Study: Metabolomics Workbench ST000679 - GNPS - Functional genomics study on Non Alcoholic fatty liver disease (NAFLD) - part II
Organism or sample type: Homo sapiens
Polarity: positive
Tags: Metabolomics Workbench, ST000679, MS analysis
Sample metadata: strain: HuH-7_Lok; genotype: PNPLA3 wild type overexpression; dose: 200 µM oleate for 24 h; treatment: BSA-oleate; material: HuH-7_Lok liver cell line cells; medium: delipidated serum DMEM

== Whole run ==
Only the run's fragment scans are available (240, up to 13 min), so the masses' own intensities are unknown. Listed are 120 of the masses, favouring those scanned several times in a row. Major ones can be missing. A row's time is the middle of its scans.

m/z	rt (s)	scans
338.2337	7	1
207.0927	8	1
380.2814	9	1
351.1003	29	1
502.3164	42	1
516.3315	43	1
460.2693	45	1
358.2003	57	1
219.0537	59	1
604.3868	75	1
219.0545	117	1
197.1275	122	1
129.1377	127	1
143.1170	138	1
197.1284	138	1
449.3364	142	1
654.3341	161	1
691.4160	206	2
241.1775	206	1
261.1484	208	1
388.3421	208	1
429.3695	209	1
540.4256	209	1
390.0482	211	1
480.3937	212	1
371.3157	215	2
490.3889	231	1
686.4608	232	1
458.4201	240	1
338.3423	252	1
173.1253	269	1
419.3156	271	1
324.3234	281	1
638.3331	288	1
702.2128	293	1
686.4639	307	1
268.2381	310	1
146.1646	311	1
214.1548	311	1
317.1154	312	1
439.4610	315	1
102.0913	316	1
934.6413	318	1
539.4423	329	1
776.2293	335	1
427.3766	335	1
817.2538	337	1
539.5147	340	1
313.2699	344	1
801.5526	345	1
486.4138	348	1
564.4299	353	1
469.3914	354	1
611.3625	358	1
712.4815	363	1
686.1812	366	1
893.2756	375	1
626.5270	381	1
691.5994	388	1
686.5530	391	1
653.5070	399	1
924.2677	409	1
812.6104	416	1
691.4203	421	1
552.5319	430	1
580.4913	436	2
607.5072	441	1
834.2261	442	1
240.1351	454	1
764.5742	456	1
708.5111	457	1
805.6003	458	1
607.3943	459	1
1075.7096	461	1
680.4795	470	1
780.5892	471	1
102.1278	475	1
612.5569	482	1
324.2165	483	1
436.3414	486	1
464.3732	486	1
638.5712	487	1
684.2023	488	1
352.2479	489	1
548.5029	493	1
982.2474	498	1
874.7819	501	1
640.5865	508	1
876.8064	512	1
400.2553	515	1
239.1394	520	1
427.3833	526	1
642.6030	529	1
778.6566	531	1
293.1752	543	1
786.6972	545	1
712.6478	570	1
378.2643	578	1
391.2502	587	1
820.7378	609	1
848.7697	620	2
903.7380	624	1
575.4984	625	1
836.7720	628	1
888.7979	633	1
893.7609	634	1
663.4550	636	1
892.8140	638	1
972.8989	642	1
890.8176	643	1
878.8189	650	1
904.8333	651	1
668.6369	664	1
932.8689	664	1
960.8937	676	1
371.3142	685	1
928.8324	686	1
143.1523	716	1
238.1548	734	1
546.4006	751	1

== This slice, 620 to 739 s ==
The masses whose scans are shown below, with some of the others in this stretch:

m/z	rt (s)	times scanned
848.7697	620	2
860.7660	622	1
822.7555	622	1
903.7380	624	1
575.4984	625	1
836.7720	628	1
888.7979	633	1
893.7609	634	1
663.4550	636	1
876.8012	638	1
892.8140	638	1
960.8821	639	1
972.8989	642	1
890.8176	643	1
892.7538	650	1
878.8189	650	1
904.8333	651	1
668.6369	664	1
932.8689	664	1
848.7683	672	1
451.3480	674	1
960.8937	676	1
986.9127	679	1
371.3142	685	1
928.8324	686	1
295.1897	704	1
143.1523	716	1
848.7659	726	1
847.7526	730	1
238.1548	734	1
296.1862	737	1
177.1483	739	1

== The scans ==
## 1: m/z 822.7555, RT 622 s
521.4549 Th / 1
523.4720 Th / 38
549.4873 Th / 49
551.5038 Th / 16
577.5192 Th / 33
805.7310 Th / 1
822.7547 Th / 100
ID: [M+NH4]+ of TG 48:1, C51H96O6 (rule-based lipid annotation).
Peak formulas, by exact mass:
- m/z 822.7547 C51H100NO6+ precursor
- m/z 577.5192 C37H69O4+
- m/z 551.5038 C35H67O4+
- m/z 549.4873 C35H65O4+
- m/z 523.4720 C33H63O4+

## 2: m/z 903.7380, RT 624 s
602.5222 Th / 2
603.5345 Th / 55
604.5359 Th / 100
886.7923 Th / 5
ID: Best ion formula, uncertain: C57H100NaO6+.

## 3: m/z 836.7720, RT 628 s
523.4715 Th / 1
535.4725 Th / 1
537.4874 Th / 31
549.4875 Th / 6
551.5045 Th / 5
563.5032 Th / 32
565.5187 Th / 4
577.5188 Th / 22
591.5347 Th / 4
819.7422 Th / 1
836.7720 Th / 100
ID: Lipid: TG 49:1 (C52H98O6, [M+NH4]+).
Peak formulas, by exact mass:
- m/z 836.7720 C52H102NO6+ precursor
- m/z 591.5347 C38H71O4+
- m/z 577.5188 C37H69O4+
- m/z 565.5187 C36H69O4+
- m/z 563.5032 C36H67O4+
- m/z 551.5045 C35H67O4+
- m/z 549.4875 C35H65O4+
- m/z 537.4874 C34H65O4+

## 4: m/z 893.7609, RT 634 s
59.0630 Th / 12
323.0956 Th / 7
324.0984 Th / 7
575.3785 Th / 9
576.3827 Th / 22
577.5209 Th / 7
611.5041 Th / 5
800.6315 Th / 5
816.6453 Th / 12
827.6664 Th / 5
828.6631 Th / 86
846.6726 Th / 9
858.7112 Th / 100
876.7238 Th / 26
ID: Ion formula C56H102NaO6+; adduct and structure open. Another ion of the same compound would help confirm this.

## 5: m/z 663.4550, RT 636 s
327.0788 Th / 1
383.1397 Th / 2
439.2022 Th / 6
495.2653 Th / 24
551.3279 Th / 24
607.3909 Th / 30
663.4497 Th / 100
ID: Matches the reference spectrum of Tris(2,4-di-tert-butylphenyl)phosphate. Formula C42H63O4P, ion [M+H]+, structure CC(C)(C)c1ccc(OP(=O)(Oc2ccc(C(C)(C)C)cc2C(C)(C)C)Oc2ccc(C(C)(C)C)cc2C(C)(C)C)c(C(C)(C)C)c1.
Peak formulas, by exact mass:
- m/z 663.4497 C42H64O4P+ precursor
- m/z 607.3909 C38H56O4P+
- m/z 551.3279 C34H48O4P+
- m/z 495.2653 C30H40O4P+
- m/z 439.2022 C26H32O4P+
- m/z 383.1397 C22H24O4P+

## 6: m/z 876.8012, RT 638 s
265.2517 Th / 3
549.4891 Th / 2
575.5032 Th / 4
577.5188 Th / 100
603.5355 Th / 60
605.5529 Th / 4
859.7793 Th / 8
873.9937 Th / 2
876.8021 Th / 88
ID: Lipid: TG 52:2 (C55H102O6, [M+NH4]+).
Peak formulas, by exact mass:
- m/z 876.8021 C55H106NO6+ precursor
- m/z 859.7793 C55H103O6+
- m/z 605.5529 C39H73O4+
- m/z 603.5355 C39H71O4+
- m/z 577.5188 C37H69O4+

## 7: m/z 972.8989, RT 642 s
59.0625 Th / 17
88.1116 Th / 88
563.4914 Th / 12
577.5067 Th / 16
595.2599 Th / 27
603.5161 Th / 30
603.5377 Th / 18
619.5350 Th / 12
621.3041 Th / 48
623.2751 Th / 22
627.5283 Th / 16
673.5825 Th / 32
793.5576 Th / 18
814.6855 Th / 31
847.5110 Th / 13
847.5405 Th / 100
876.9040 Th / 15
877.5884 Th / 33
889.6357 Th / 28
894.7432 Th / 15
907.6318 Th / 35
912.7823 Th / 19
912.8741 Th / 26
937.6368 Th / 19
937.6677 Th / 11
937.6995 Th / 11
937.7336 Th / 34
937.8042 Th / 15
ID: Best ion formula, uncertain: C62H118NO6+.

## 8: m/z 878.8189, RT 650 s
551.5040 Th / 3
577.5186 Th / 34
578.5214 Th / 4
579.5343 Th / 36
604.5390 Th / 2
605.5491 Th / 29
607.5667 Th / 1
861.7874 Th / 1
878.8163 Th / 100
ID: Level 3: TG 52:1 | C55H104O6 | [M+NH4]+. Sum composition; the individual chains are not resolved.
Peak formulas, by exact mass:
- m/z 878.8163 C55H108NO6+ precursor
- m/z 605.5491 C39H73O4+
- m/z 579.5343 C37H71O4+
- m/z 577.5186 C37H69O4+
- m/z 551.5040 C35H67O4+

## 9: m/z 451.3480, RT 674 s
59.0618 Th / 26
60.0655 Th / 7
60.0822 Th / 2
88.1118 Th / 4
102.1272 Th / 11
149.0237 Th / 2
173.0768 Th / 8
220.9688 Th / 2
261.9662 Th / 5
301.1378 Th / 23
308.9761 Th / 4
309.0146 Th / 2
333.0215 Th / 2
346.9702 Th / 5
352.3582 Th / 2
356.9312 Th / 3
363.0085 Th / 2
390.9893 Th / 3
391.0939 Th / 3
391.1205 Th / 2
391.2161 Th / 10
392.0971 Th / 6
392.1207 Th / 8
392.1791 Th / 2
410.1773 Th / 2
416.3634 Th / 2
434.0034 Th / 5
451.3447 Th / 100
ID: Small ions: 102.1272 C6H16N+, 88.1118 C5H14N+, 60.0822 C3H10N+, 59.0618 C2H7N2+. No formula scored well. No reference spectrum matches.

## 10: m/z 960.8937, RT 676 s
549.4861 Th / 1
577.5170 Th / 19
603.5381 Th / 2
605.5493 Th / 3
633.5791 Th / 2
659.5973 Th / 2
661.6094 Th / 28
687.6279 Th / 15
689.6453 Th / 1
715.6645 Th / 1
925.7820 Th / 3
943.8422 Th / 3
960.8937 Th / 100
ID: Lipid: TG 58:2 (C61H114O6, [M+NH4]+).
Peak formulas, by exact mass:
- m/z 960.8937 C61H118NO6+ precursor
- m/z 689.6453 C45H85O4+
- m/z 687.6279 C45H83O4+
- m/z 661.6094 C43H81O4+
- m/z 659.5973 C43H79O4+
- m/z 633.5791 C41H77O4+
- m/z 605.5493 C39H73O4+
- m/z 603.5381 C39H71O4+
- m/z 577.5170 C37H69O4+
- m/z 549.4861 C35H65O4+

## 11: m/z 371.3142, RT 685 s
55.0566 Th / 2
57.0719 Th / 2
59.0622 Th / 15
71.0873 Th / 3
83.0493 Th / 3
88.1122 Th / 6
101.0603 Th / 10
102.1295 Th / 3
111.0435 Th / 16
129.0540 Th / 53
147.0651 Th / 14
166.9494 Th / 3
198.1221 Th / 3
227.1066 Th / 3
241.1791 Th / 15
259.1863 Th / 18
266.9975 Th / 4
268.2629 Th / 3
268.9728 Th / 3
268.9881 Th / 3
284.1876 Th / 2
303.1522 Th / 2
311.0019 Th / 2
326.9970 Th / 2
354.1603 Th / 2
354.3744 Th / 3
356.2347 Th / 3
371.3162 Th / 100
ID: Best ion formula, uncertain: C22H43O4+. This scan alone may not settle the call.
Peak formulas, by exact mass:
- m/z 371.3162 C22H43O4+ precursor
- m/z 241.1791 C14H25O3+
- m/z 147.0651 C6H11O4+
- m/z 129.0540 C6H9O3+
- m/z 111.0435 C6H7O2+
- m/z 101.0603 C5H9O2+
- m/z 83.0493 C5H7O+

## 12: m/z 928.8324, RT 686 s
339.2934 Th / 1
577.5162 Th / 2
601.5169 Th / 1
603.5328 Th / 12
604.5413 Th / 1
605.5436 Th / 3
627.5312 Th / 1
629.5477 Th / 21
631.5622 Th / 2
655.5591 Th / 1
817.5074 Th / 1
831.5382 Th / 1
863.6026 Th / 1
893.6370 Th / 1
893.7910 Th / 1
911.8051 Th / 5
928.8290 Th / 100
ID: [M+NH4]+ of TG 56:4, C59H106O6 (rule-based lipid annotation). Sum composition; the individual chains are not resolved.
Peak formulas, by exact mass:
- m/z 928.8290 C59H110NO6+ precursor
- m/z 911.8051 C59H107O6+
- m/z 631.5622 C41H75O4+
- m/z 629.5477 C41H73O4+
- m/z 627.5312 C41H71O4+
- m/z 603.5328 C39H71O4+
- m/z 601.5169 C39H69O4+
- m/z 577.5162 C37H69O4+

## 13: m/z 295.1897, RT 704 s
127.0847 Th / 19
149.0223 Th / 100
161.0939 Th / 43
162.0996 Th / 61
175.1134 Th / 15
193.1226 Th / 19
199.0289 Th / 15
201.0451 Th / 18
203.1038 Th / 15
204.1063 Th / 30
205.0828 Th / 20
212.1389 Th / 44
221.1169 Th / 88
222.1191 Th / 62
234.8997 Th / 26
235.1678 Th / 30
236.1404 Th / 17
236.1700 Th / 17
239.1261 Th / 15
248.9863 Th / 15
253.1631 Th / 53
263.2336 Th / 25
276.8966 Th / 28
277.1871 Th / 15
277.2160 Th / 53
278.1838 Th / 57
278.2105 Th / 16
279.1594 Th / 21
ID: Neutral losses: C4H8 to 239.1261, C2H4O2 to 235.1678. No formula scored well. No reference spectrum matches.

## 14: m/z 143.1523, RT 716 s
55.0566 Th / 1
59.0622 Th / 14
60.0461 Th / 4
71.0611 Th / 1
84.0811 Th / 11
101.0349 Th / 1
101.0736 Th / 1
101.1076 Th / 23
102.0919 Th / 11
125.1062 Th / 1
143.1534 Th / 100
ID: Ion C8H19N2+, likely [M+H]+ of C8H18N2; structure open.
Ranked candidates for C8H18N2 [M+H]+:
- N,N'-di(propan-2-yl)ethene-1,2-diamine, CC(C)NC=CNC(C)C, p=0.06
- N,N'-di(propan-2-yl)ethanimidamide, CC(=NC(C)C)NC(C)C, p=0.06
- other, p=0.88
Peak formulas, by exact mass:
- m/z 143.1534 C8H19N2+ precursor
- m/z 101.1076 C5H13N2+
- m/z 84.0811 C5H10N+

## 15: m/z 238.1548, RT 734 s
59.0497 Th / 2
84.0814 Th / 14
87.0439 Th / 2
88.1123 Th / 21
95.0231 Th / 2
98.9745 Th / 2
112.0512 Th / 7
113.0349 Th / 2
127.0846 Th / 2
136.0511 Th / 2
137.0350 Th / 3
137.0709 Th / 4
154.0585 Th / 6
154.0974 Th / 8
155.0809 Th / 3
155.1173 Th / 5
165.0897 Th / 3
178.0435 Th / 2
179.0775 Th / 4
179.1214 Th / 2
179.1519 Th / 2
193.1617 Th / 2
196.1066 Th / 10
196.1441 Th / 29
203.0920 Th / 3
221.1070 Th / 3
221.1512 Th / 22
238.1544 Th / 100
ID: Neutral losses: C2H2O to 196.1441, C3H6 to 196.1066. Small ions: 88.1123 C5H14N+, 87.0439 C4H7O2+, 84.0814 C5H10N+, 59.0497 C3H7O+. Tentative formulas, best first: C12H20N3O2+ 0.23. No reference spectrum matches.

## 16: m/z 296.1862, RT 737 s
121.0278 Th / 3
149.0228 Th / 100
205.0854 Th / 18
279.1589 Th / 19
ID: [M+NH4]+ of C16H22O4; probably Dibutyl phthalate, CCCCOC(=O)c1ccccc1C(=O)OCCCC or a near isomer.
Ranked candidates for C16H22O4 [M+NH4]+:
- Dibutyl phthalate, CCCCOC(=O)c1ccccc1C(=O)OCCCC, p=0.45
- Diisobutyl phthalate, CC(C)COC(=O)c1ccccc1C(=O)OCC(C)C, p=0.03
- other, p=0.52
Peak formulas, by exact mass:
- m/z 279.1589 C16H23O4+
- m/z 149.0228 C8H5O3+

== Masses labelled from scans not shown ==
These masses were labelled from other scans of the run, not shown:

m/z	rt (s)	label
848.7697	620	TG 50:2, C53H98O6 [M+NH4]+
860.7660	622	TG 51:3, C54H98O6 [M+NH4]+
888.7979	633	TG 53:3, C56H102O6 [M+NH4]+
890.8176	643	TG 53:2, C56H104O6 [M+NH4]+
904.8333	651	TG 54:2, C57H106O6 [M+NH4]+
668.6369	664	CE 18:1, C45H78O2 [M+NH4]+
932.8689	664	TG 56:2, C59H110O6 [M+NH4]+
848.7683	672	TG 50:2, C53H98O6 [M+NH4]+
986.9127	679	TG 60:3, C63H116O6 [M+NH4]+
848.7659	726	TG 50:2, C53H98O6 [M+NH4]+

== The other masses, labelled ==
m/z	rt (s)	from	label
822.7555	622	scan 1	TG 48:1, C51H96O6 [M+NH4]+
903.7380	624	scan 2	tentatively C57H100NaO6+
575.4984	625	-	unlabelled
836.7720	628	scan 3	TG 49:1, C52H98O6 [M+NH4]+
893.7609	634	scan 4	probably C56H102NaO6+
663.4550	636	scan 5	putatively Tris(2,4-di-tert-butylphenyl)phosphate, C42H63O4P [M+H]+, usually a lab contaminant
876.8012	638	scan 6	TG 52:2, C55H102O6 [M+NH4]+
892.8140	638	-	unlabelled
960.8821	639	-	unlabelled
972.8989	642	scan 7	tentatively C62H118NO6+
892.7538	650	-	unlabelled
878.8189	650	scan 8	TG 52:1, C55H104O6 [M+NH4]+
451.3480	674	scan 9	unlabelled
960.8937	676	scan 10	TG 58:2, C61H114O6 [M+NH4]+
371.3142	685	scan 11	tentatively C22H43O4+
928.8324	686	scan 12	TG 56:4, C59H106O6 [M+NH4]+
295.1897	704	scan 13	unlabelled
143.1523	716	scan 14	probably C8H18N2 [M+H]+
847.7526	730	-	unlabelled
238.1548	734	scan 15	unlabelled
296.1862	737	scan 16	likely Dibutyl phthalate or an isomer, C16H22O4 [M+NH4]+, usually a lab contaminant
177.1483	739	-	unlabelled